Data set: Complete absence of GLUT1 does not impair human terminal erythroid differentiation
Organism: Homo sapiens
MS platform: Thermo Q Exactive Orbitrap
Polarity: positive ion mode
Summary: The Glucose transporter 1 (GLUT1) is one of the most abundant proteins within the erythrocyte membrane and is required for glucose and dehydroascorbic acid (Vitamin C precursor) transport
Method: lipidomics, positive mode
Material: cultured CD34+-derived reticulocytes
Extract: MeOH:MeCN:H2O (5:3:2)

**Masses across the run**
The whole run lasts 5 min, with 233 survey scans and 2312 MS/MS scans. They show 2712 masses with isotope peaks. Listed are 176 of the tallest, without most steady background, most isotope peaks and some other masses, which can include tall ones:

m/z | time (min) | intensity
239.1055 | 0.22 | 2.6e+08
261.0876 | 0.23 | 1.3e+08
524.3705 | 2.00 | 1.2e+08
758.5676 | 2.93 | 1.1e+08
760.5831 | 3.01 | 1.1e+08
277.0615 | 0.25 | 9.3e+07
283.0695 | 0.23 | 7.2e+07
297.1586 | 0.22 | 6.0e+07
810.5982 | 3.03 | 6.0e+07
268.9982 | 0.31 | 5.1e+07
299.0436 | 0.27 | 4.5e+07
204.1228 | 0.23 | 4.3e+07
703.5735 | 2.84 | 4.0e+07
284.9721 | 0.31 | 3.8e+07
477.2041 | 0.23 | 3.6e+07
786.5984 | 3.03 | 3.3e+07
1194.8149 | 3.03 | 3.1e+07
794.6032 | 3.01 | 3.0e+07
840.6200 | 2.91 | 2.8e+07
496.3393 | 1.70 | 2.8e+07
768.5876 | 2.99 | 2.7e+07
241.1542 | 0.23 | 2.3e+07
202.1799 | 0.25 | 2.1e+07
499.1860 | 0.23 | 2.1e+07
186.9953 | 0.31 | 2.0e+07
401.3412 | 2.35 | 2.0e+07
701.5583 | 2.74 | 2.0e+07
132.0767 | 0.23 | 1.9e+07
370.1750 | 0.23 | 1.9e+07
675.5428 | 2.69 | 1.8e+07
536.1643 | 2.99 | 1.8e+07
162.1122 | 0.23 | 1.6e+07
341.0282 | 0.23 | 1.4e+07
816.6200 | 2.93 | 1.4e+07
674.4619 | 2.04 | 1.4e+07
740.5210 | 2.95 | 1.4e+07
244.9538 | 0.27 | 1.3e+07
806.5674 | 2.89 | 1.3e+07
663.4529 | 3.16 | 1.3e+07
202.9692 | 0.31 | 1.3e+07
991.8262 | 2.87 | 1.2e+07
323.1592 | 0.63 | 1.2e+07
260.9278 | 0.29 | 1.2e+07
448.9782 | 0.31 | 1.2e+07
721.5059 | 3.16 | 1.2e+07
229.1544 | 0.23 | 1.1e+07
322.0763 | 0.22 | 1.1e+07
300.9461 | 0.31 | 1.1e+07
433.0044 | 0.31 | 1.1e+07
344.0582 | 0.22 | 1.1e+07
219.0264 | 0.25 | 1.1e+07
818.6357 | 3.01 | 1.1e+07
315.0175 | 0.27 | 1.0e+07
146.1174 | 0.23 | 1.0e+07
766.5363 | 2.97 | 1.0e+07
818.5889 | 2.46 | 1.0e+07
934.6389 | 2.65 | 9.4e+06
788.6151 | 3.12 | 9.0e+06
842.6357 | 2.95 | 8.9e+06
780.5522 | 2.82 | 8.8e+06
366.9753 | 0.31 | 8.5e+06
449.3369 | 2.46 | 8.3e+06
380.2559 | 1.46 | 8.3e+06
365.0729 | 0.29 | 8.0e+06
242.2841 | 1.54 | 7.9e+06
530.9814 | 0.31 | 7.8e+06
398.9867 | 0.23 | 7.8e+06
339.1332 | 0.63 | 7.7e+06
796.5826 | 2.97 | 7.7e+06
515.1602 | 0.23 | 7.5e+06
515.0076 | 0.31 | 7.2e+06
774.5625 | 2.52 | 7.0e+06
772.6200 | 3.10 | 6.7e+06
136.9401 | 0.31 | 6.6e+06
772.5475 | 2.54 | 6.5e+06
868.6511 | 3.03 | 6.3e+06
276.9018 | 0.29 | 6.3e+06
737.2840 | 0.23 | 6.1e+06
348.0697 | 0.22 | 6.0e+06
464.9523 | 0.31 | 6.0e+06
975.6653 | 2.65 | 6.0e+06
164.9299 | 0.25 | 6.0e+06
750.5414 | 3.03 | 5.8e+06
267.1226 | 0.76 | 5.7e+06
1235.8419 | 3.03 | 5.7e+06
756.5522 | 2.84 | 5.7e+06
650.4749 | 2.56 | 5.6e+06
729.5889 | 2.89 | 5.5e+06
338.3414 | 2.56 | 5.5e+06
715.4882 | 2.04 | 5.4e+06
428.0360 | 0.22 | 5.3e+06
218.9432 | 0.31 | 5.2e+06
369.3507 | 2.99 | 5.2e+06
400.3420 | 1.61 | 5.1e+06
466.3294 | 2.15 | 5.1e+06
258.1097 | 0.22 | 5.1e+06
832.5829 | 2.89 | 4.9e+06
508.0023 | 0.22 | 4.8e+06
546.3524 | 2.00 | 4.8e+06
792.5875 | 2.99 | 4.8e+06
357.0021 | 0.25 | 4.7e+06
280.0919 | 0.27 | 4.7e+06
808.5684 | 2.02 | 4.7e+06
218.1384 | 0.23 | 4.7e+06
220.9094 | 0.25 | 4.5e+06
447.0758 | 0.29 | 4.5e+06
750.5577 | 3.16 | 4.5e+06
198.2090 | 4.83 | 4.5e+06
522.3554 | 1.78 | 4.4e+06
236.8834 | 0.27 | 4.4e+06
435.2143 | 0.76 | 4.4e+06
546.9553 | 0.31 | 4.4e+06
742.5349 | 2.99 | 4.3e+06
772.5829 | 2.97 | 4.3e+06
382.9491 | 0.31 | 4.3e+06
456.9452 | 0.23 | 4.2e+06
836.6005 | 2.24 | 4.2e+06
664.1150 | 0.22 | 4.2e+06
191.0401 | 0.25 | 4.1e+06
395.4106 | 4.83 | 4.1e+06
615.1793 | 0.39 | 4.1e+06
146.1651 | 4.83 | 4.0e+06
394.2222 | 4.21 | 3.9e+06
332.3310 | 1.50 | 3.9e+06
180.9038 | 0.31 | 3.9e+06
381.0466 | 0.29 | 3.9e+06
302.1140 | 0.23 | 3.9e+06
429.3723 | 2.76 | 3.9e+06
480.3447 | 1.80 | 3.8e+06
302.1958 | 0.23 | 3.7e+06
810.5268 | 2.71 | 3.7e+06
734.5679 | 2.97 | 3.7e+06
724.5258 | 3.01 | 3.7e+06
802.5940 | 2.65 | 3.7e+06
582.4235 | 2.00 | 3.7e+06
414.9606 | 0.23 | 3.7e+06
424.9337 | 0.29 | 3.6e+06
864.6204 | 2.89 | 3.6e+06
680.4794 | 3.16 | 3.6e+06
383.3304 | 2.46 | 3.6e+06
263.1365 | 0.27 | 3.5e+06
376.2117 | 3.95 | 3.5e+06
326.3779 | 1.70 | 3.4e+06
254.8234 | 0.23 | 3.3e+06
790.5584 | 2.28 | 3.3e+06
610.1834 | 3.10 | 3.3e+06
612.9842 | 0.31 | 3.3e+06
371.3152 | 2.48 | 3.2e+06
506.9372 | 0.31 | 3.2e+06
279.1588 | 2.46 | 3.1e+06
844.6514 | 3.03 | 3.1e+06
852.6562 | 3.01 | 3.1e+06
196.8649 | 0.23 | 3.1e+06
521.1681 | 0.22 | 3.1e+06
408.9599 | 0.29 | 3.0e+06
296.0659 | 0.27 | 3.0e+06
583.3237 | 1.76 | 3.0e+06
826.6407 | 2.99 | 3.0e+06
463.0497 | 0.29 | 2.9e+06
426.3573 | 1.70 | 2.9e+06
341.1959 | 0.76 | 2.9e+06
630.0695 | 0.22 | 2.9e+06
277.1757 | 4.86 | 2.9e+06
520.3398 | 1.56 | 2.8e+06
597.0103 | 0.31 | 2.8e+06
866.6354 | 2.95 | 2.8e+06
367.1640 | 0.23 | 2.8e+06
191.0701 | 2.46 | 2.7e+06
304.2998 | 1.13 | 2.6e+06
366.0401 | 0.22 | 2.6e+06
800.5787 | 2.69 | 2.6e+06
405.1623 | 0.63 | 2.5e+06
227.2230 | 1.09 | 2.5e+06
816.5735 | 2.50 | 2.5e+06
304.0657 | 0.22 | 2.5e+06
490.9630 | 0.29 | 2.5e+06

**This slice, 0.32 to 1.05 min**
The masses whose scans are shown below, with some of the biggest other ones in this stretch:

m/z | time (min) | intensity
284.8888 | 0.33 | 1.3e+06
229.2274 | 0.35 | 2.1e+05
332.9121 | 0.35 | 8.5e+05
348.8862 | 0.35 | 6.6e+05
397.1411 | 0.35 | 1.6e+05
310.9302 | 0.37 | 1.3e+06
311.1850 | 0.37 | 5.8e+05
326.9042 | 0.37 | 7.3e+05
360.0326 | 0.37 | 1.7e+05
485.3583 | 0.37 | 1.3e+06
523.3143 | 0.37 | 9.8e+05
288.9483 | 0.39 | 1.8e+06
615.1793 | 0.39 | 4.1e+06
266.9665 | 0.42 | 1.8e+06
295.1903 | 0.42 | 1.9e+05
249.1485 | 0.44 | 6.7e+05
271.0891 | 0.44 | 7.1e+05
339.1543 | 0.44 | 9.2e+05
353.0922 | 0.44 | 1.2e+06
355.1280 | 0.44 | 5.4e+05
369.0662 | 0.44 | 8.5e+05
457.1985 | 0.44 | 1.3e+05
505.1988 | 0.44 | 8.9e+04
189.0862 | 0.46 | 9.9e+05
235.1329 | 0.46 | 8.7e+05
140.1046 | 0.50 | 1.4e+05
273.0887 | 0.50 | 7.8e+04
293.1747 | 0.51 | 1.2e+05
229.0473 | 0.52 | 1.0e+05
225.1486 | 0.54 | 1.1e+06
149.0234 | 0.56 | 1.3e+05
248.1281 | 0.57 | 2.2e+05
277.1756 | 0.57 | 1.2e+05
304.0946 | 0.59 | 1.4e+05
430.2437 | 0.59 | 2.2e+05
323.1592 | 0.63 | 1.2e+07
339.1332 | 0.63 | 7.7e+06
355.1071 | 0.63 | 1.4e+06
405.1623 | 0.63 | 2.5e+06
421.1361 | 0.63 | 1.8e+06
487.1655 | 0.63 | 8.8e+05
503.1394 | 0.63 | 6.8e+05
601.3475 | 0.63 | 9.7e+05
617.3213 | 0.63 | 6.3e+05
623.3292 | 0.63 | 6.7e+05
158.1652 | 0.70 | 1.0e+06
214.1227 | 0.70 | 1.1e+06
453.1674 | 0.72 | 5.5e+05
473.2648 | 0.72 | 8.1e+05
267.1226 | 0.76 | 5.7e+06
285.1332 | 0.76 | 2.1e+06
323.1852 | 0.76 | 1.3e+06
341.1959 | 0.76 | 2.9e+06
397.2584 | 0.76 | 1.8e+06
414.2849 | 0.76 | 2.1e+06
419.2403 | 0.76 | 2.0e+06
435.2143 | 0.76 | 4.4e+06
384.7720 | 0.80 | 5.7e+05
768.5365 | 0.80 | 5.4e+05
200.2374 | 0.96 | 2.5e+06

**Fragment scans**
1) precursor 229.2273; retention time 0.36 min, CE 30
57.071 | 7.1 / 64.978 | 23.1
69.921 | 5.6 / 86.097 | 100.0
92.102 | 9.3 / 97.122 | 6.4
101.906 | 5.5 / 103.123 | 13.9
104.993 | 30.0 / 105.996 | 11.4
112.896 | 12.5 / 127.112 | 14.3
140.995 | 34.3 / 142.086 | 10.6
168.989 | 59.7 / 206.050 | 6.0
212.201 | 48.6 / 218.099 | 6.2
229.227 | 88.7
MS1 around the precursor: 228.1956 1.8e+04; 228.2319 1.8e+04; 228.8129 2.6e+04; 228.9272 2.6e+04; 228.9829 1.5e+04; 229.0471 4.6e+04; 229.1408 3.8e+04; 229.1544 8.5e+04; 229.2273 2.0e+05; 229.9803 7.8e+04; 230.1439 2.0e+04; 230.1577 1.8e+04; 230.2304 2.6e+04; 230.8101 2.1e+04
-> Likely formula C13H28N2O ([M+H]+, ion C13H29N2O+). The spectrum may be mixed.

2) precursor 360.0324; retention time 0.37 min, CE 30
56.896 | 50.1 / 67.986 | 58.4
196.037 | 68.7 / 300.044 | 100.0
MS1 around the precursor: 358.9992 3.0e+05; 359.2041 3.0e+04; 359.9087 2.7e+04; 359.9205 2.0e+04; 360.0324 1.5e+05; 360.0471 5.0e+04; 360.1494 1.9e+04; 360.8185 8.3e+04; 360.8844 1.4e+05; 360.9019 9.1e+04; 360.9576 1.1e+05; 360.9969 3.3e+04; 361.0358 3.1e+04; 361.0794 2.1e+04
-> Composition C11H15KNO10+; not identified further. Another ion of the same compound would help confirm this. Much of the strong signal is not assigned to this ion.

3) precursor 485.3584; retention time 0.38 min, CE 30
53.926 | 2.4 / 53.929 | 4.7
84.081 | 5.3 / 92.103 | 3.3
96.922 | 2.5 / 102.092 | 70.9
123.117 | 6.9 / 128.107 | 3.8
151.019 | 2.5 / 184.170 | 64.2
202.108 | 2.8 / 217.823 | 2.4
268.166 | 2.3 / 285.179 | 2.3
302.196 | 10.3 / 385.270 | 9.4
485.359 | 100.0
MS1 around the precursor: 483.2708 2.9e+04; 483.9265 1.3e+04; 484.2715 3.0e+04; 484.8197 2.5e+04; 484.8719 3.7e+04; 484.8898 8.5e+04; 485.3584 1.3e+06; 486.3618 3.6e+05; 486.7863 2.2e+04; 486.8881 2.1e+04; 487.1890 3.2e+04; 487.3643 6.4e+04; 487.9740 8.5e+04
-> Likely formula C26H48N2O6 ([M+H]+, ion C26H49N2O6+). Estimated probability 0.98. Likely class: Piperidines.
Chance of each structure for C26H48N2O6 [M+H]+: CC1(C)CC(OC(=O)CCC(=O)OC2CC(C)(C)N(CCO)C(C)(C)C2)CC(C)(C)N1CCO 0.49; CCON1C(C)(C)CC(OC(=O)CCC(=O)OC2CC(C)(C)N(OCC)C(C)(C)C2)CC1(C)C 0.05; not listed 0.46
Assigned peaks: 485.359 = precursor; 385.270 = C20H37N2O5+ loss of C6H12O; 302.196 = C15H28NO5+ loss of C11H21NO; 184.170 = C11H22NO+; 128.107 = C7H14NO+; 123.117 = C9H15+; 102.092 = C5H12NO+; 84.081 = C5H10N+

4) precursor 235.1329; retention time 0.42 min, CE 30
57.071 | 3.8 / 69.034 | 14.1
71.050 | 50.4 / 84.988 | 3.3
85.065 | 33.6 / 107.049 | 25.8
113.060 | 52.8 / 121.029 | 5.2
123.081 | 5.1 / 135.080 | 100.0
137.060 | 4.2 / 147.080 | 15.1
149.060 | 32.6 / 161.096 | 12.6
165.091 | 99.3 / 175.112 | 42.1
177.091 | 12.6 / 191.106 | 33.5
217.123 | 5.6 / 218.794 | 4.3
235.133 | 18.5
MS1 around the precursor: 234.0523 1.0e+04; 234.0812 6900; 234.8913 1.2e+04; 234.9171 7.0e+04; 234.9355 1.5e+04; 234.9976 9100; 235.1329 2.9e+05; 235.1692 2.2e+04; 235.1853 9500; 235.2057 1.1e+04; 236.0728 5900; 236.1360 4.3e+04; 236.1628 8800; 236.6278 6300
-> Composition C14H19O3+; not identified further. Estimated probability 1.00.
Assigned peaks: 235.133 = precursor; 217.123 = C14H17O2+ loss of H2O; 191.106 = C12H15O2+ loss of C2H4O; 177.091 = C11H13O2+ loss of C3H6O; 175.112 = C12H15O+ loss of C2H4O2; 165.091 = C10H13O2+ loss of C4H6O; 161.096 = C11H13O+ loss of C3H6O2; 149.060 = C9H9O2+ loss of C5H10O; 147.080 = C10H11O+ loss of C4H8O2; 137.060 = C8H9O2+ loss of C6H10O; 135.080 = C9H11O+ loss of C5H8O2; 123.081 = C8H11O+ loss of C6H8O2; 121.029 = C7H5O2+ loss of C7H14O; 113.060 = C6H9O2+ loss of C8H10O; 107.049 = C7H7O+ loss of C7H12O2; 85.065 = C5H9O+ loss of C9H10O2; 71.050 = C4H7O+ loss of C10H12O2; 69.034 = C4H5O+ loss of C10H14O2

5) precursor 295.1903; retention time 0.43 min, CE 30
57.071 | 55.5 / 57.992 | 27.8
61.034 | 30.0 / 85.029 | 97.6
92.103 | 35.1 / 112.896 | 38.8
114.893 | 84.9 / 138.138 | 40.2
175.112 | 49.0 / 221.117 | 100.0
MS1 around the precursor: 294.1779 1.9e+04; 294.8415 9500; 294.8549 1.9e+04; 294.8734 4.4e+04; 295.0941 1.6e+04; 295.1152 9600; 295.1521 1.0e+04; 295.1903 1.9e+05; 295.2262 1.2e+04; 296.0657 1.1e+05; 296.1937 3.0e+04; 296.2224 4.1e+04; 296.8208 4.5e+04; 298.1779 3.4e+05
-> Composition C17H27O4+; not identified further. Estimated probability 0.99.
Assigned peaks: 221.117 = C13H17O3+ loss of C4H10O; 175.112 = C12H15O+ loss of C5H12O3; 85.029 = C4H5O2+; 57.071 = C4H9+

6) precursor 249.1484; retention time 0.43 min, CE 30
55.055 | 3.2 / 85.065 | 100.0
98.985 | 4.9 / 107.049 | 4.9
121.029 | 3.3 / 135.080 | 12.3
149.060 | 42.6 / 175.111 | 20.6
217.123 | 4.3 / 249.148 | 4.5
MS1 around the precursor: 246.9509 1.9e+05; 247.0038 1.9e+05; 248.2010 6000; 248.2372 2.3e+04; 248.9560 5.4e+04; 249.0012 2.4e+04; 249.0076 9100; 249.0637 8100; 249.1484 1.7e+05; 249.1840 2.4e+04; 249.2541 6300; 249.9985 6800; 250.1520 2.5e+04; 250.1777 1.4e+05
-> Composition C15H21O3+; not identified further. Estimated probability 1.00.
Assigned peaks: 249.148 = precursor; 217.123 = C14H17O2+ loss of CH4O; 175.111 = C12H15O+ loss of C3H6O2; 149.060 = C9H9O2+ loss of C6H12O; 135.080 = C9H11O+ loss of C6H10O2; 107.049 = C7H7O+ loss of C8H14O2; 85.065 = C5H9O+ loss of C10H12O2

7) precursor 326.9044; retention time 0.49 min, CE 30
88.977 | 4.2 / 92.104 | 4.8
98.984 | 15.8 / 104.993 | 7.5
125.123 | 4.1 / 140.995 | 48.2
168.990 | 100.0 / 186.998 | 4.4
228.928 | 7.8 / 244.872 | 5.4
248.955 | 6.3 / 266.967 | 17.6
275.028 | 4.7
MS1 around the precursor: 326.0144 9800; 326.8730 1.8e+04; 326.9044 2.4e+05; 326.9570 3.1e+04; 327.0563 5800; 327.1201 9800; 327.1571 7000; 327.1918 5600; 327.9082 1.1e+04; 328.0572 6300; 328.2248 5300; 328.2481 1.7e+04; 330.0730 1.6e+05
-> Composition C3H7KNaO10P2+; not identified further. Another ion of the same compound would help confirm this. Estimated probability 0.97.
Assigned peaks: 168.990 = C3H6O6P+ loss of HKNaO4P; 140.995 = C2H6O5P+ loss of CHKNaO5P

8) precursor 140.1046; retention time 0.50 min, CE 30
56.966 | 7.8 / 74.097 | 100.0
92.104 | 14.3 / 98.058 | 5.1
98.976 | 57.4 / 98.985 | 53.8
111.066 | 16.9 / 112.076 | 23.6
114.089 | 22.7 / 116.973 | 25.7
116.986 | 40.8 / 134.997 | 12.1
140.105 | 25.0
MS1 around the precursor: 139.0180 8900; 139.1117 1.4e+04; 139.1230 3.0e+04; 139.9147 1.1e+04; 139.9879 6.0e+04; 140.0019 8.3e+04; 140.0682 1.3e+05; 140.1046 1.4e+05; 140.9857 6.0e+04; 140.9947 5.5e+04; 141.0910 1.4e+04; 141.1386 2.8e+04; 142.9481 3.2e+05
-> No confident match or formula. The spectrum may be mixed.

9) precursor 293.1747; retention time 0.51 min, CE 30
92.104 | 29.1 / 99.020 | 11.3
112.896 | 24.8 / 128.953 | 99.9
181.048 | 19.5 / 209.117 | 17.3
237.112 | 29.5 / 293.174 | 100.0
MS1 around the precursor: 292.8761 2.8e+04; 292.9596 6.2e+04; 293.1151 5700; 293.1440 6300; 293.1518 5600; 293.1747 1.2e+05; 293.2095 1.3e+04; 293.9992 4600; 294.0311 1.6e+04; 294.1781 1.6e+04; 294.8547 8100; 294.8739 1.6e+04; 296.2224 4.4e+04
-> Ion formula probably C17H25O4+. Another ion of the same compound would help confirm this. The spectrum may be mixed.

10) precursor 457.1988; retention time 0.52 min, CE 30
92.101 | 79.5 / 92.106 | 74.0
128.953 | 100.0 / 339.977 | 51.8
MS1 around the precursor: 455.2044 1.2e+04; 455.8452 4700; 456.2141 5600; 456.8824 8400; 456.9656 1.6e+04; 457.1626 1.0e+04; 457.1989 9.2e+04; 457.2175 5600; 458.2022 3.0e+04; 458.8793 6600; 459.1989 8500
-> Composition C24H34KO6+; not identified further. Another ion of the same compound would help confirm this. Much of the strong signal is not assigned to this ion.

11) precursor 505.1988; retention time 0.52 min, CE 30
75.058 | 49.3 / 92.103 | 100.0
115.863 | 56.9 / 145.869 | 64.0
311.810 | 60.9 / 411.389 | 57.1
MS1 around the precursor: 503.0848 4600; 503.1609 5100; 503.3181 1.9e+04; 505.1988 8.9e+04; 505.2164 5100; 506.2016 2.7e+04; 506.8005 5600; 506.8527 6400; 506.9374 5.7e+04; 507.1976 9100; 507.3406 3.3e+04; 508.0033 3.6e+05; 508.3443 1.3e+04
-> Ion formula probably C28H34KO6+. Another ion of the same compound would help confirm this. Much of the strong signal is not assigned to this ion.

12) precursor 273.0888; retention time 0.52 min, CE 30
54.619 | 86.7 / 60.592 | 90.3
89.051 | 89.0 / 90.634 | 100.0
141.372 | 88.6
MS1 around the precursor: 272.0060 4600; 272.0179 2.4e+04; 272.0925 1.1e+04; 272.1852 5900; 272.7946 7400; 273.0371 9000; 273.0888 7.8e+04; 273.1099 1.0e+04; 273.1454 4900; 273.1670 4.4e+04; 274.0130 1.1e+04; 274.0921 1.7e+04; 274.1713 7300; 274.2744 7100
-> Ion formula probably C14H18KO3+. Another ion of the same compound would help confirm this.

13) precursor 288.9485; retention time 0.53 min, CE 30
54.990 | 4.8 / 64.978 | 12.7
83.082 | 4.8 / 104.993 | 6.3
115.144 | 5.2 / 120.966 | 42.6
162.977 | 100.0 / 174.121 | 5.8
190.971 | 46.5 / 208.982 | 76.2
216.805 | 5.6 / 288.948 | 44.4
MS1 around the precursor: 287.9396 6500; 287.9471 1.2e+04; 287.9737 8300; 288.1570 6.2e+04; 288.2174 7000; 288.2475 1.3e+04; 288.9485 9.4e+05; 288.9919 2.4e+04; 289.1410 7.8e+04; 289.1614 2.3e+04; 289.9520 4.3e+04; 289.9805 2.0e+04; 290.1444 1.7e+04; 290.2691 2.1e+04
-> [M+Na]+ of C3H8O10P2; best candidate, uncertain: 2,3-Bisphosphoglyceric acid, O=C(O)C(COP(=O)(O)O)OP(=O)(O)O. Estimated probability 0.59.
Chance of each structure for C3H8O10P2 [M+Na]+: 2,3-Bisphosphoglyceric acid, O=C(O)C(COP(=O)(O)O)OP(=O)(O)O 0.59; 1,3-Bisphosphoglyceric acid, O=C(OP(=O)(O)O)C(O)COP(=O)(O)O 0.24; O=C(O)C(O)COP(=O)(O)OP(=O)(O)O 0.04; phosphono 3-hydroxy-2-phosphonooxypropanoate, O=C(OP(=O)(O)O)C(CO)OP(=O)(O)O 0.04; not listed 0.09
Assigned peaks: 288.948 = precursor; 208.982 = C3H7NaO7P+ loss of HPO3; 190.971 = C3H5NaO6P+ loss of H3PO4; 162.977 = C2H5NaO5P+ loss of CH3O5P

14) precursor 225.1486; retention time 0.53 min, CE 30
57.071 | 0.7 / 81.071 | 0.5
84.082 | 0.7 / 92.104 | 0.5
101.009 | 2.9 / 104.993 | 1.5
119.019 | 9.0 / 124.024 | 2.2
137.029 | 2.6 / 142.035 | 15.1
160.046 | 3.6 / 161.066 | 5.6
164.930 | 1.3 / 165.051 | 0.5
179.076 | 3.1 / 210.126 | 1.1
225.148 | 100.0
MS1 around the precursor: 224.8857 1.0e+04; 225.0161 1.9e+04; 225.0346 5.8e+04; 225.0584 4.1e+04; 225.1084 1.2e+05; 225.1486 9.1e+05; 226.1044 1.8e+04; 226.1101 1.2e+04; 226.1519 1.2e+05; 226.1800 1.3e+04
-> Ion formula probably C13H21O3+. This spectrum alone may not be enough to confirm it.

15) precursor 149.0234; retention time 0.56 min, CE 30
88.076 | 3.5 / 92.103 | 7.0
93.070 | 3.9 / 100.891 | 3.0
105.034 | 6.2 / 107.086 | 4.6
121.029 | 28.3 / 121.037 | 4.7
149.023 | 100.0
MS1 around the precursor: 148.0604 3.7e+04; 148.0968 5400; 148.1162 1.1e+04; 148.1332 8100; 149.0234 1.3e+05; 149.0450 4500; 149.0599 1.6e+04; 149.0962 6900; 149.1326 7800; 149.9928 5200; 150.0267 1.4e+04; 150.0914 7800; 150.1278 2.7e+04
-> Composition C8H5O3+; not identified further. Estimated probability 0.97.
Assigned peaks: 149.023 = precursor; 121.029 = C7H5O2+ loss of CO; 105.034 = C7H5O+ loss of CO2

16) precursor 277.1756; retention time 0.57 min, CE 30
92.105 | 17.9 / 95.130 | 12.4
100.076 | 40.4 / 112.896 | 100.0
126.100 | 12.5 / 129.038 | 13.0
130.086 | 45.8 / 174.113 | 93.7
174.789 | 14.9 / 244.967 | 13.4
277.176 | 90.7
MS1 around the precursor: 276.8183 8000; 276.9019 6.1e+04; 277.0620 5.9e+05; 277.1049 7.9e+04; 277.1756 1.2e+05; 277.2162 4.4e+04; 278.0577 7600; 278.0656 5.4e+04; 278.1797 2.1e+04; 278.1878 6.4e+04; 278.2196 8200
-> Ion formula probably C12H25N2O5+. This scan alone may not settle the call. The spectrum may be mixed.

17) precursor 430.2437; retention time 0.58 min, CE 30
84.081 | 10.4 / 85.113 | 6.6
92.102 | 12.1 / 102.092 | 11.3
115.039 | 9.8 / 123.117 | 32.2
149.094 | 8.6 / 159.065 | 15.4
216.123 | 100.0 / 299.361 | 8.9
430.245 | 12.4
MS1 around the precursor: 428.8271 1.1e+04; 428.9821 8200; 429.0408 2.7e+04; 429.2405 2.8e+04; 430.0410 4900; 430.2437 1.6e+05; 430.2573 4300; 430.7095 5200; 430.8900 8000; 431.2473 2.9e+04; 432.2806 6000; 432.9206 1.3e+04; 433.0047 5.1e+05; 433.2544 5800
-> [M+H]+ of C21H35NO8, probably COC(=O)CCC(=O)OCCN1C(C)(C)CC(OC(=O)CCC(=O)OC)CC1(C)C. Estimated probability 0.75.
Chance of each structure for C21H35NO8 [M+H]+: COC(=O)CCC(=O)OCCN1C(C)(C)CC(OC(=O)CCC(=O)OC)CC1(C)C 0.75; not listed 0.25
Assigned peaks: 430.245 = precursor; 216.123 = C10H18NO4+; 159.065 = C7H11O4+; 123.117 = C9H15+; 115.039 = C5H7O3+; 102.092 = C5H12NO+; 84.081 = C5H10N+ tetrahydropyridinium (piperidine type)

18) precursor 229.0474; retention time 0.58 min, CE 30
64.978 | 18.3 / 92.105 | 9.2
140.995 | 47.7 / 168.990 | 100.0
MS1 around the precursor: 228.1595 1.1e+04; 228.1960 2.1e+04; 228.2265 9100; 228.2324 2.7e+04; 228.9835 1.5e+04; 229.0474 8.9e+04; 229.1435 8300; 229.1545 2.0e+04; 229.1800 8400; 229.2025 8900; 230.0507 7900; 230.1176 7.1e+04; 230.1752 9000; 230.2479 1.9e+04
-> Ion formula probably C6H14O7P+. This scan alone may not settle the call. Estimated probability 0.80.
Assigned peaks: 168.990 = C3H6O6P+ loss of C3H8O; 140.995 = C2H6O5P+ loss of C4H8O2

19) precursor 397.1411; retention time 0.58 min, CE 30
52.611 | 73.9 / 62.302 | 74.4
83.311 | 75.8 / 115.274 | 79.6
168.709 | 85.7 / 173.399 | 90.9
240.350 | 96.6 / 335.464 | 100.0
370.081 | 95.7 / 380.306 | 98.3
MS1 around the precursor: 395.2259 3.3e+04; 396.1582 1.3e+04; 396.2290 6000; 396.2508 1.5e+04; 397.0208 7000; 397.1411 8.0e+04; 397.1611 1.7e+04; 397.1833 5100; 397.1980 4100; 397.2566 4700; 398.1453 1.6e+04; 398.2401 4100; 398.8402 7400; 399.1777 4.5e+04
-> Composition C21H26KO5+; not identified further. Another ion of the same compound would help confirm this. Much of the strong signal is not assigned to this ion.

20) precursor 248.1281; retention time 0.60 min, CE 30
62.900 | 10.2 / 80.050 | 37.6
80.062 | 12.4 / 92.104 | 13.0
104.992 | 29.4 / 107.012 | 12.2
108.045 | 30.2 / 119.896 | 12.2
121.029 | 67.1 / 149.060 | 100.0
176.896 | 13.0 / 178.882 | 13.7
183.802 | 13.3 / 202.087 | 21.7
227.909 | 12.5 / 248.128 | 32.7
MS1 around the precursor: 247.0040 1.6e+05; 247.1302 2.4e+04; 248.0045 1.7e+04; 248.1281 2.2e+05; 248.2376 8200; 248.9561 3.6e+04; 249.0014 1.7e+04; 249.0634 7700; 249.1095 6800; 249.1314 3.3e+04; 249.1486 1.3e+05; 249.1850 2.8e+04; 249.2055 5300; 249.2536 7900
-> Composition C14H18NO3+; not identified further. Estimated probability 0.99.
Assigned peaks: 248.128 = precursor; 202.087 = C12H12NO2+ loss of C2H6O; 149.060 = C9H9O2+ loss of C5H9NO; 121.029 = C7H5O2+ loss of C7H13NO; 108.045 = C6H6NO+ loss of C8H12O2; 80.050 = C5H6N+ loss of C9H12O3

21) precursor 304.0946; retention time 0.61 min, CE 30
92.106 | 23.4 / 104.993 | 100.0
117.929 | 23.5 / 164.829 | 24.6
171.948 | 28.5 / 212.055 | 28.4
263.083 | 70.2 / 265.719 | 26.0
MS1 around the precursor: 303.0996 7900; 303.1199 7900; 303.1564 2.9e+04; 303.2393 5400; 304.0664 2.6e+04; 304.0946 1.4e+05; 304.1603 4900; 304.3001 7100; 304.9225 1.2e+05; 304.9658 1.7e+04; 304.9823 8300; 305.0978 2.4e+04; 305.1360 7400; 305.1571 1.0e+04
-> Composition C14H19KNO4+; not identified further. Another ion of the same compound would help confirm this. Much of the strong signal is not assigned to this ion.

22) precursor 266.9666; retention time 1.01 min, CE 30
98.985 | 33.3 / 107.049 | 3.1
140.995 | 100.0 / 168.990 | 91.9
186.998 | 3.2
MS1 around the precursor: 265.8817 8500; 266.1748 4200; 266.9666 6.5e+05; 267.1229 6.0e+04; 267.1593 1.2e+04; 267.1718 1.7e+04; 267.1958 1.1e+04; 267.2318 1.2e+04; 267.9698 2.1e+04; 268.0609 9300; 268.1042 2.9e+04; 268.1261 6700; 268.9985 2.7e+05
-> This mass peaks at the same time as that of scan 13, and the two masses fit one molecule, C3H8O10P2, as [M+Na]+ there and [M+H]+ here. [M+H]+ of C3H8O10P2; best candidate, uncertain: 2,3-Bisphosphoglyceric acid, O=C(O)C(COP(=O)(O)O)OP(=O)(O)O. Estimated probability 0.58. Likely class: Organic phosphonic acids and derivatives.
Chance of each structure for C3H8O10P2 [M+H]+: 2,3-Bisphosphoglyceric acid, O=C(O)C(COP(=O)(O)O)OP(=O)(O)O 0.58; 1,3-Bisphosphoglyceric acid, O=C(OP(=O)(O)O)C(O)COP(=O)(O)O 0.09; (1,2-dihydroxy-3-oxo-3-phosphonooxypropyl)phosphonic acid, O=C(OP(=O)(O)O)C(O)C(O)P(=O)(O)O 0.03; not listed 0.30
Assigned peaks: 168.990 = C3H6O6P+ loss of H3PO4; 140.995 = C2H6O5P+ loss of CH3O5P; 98.985 = H4O4P+ loss of C3H5O6P

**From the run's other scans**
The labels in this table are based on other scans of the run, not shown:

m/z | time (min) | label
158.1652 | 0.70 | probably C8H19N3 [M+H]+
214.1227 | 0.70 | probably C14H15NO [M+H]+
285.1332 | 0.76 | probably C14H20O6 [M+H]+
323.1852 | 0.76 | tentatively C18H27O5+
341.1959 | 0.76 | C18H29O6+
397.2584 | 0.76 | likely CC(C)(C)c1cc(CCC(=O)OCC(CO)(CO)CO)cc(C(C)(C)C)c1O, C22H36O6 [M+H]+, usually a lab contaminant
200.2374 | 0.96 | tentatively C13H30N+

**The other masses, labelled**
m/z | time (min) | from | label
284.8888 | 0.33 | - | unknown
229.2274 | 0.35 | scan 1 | probably C13H28N2O [M+H]+ (the spectrum may be mixed)
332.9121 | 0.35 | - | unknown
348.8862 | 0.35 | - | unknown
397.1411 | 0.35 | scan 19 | probably C21H26KO5+ (the spectrum may be mixed)
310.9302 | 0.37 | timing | probably [M+2Na-H]+ of the molecule that gives 288.9483 (tentatively 2,3-Bisphosphoglyceric acid)
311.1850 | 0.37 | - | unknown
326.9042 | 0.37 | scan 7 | probably C3H7KNaO10P2+
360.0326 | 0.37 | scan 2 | probably C11H15KNO10+ (the spectrum may be mixed)
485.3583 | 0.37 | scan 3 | probably C26H48N2O6 [M+H]+
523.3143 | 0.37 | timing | probably [M+K]+ of the molecule that gives 485.3583 (C26H48N2O6)
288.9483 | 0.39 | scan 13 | tentatively 2,3-Bisphosphoglyceric acid, C3H8O10P2 [M+Na]+
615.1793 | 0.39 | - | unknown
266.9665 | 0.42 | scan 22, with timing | probably [M+H]+ of the molecule that gives 288.9483 (tentatively 2,3-Bisphosphoglyceric acid)
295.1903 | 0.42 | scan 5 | C17H27O4+
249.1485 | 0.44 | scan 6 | C15H21O3+
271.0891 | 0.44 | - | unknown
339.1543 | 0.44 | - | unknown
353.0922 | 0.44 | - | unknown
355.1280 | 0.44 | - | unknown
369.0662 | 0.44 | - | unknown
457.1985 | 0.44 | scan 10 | probably C24H34KO6+ (the spectrum may be mixed)
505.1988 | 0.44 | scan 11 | tentatively C28H34KO6+ (the spectrum may be mixed)
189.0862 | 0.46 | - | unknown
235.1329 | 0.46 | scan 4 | C14H19O3+
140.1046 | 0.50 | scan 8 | unknown
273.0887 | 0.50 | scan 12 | tentatively C14H18KO3+
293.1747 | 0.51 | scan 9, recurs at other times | tentatively C17H25O4+ (the spectrum may be mixed) (perhaps background, or a peak's tail)
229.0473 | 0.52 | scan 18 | tentatively C6H14O7P+
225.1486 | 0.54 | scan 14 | tentatively C13H21O3+
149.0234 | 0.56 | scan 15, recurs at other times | C8H5O3+ (perhaps background, or a peak's tail)
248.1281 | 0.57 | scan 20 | C14H18NO3+
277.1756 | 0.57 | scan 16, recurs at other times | tentatively C12H25N2O5+ (the spectrum may be mixed) (perhaps background, or a peak's tail)
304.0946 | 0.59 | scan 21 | probably C14H19KNO4+ (the spectrum may be mixed)
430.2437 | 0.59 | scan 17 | likely COC(=O)CCC(=O)OCCN1C(C)(C)CC(OC(=O)CCC(=O)OC)CC1(C)C, C21H35NO8 [M+H]+, usually a lab contaminant
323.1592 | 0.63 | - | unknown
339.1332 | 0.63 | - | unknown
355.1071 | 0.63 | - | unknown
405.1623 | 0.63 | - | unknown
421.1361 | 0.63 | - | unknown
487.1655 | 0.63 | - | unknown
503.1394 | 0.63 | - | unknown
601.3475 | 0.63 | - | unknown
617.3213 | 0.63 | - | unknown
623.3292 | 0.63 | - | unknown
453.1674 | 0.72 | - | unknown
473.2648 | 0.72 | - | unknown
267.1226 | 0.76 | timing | probably [M+H-H2O]+ of the molecule that gives 285.1332 (C14H20O6)
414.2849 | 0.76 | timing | probably [M+NH4]+ of the molecule that gives 397.2584 (C22H36O6), usually a lab contaminant
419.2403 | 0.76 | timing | probably [M+Na]+ of the molecule that gives 397.2584 (C22H36O6), usually a lab contaminant
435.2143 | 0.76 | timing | probably [M+K]+ of the molecule that gives 397.2584 (C22H36O6), usually a lab contaminant
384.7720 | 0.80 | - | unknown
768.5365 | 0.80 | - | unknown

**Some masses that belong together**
- At 0.37 min, 2 masses probably come from one molecule, C26H48N2O6: 485.3583 [M+H]+ and 523.3143 [M+K]+.
- At 0.39 min, 3 masses probably come from one molecule, tentatively 2,3-Bisphosphoglyceric acid (C3H8O10P2): 288.9483 [M+Na]+, 266.9665 [M+H]+ and 310.9302 [M+2Na-H]+.
- At 0.76 min, 4 masses probably come from one molecule, likely CC(C)(C)c1cc(CCC(=O)OCC(CO)(CO)CO)cc(C(C)(C)C)c1O (C22H36O6), usually a lab contaminant: 397.2584 [M+H]+, 419.2403 [M+Na]+, 414.2849 [M+NH4]+ and 435.2143 [M+K]+.
- At 0.76 min, 2 masses probably come from one molecule, C14H20O6: 285.1332 [M+H]+ and 267.1226 [M+H-H2O]+.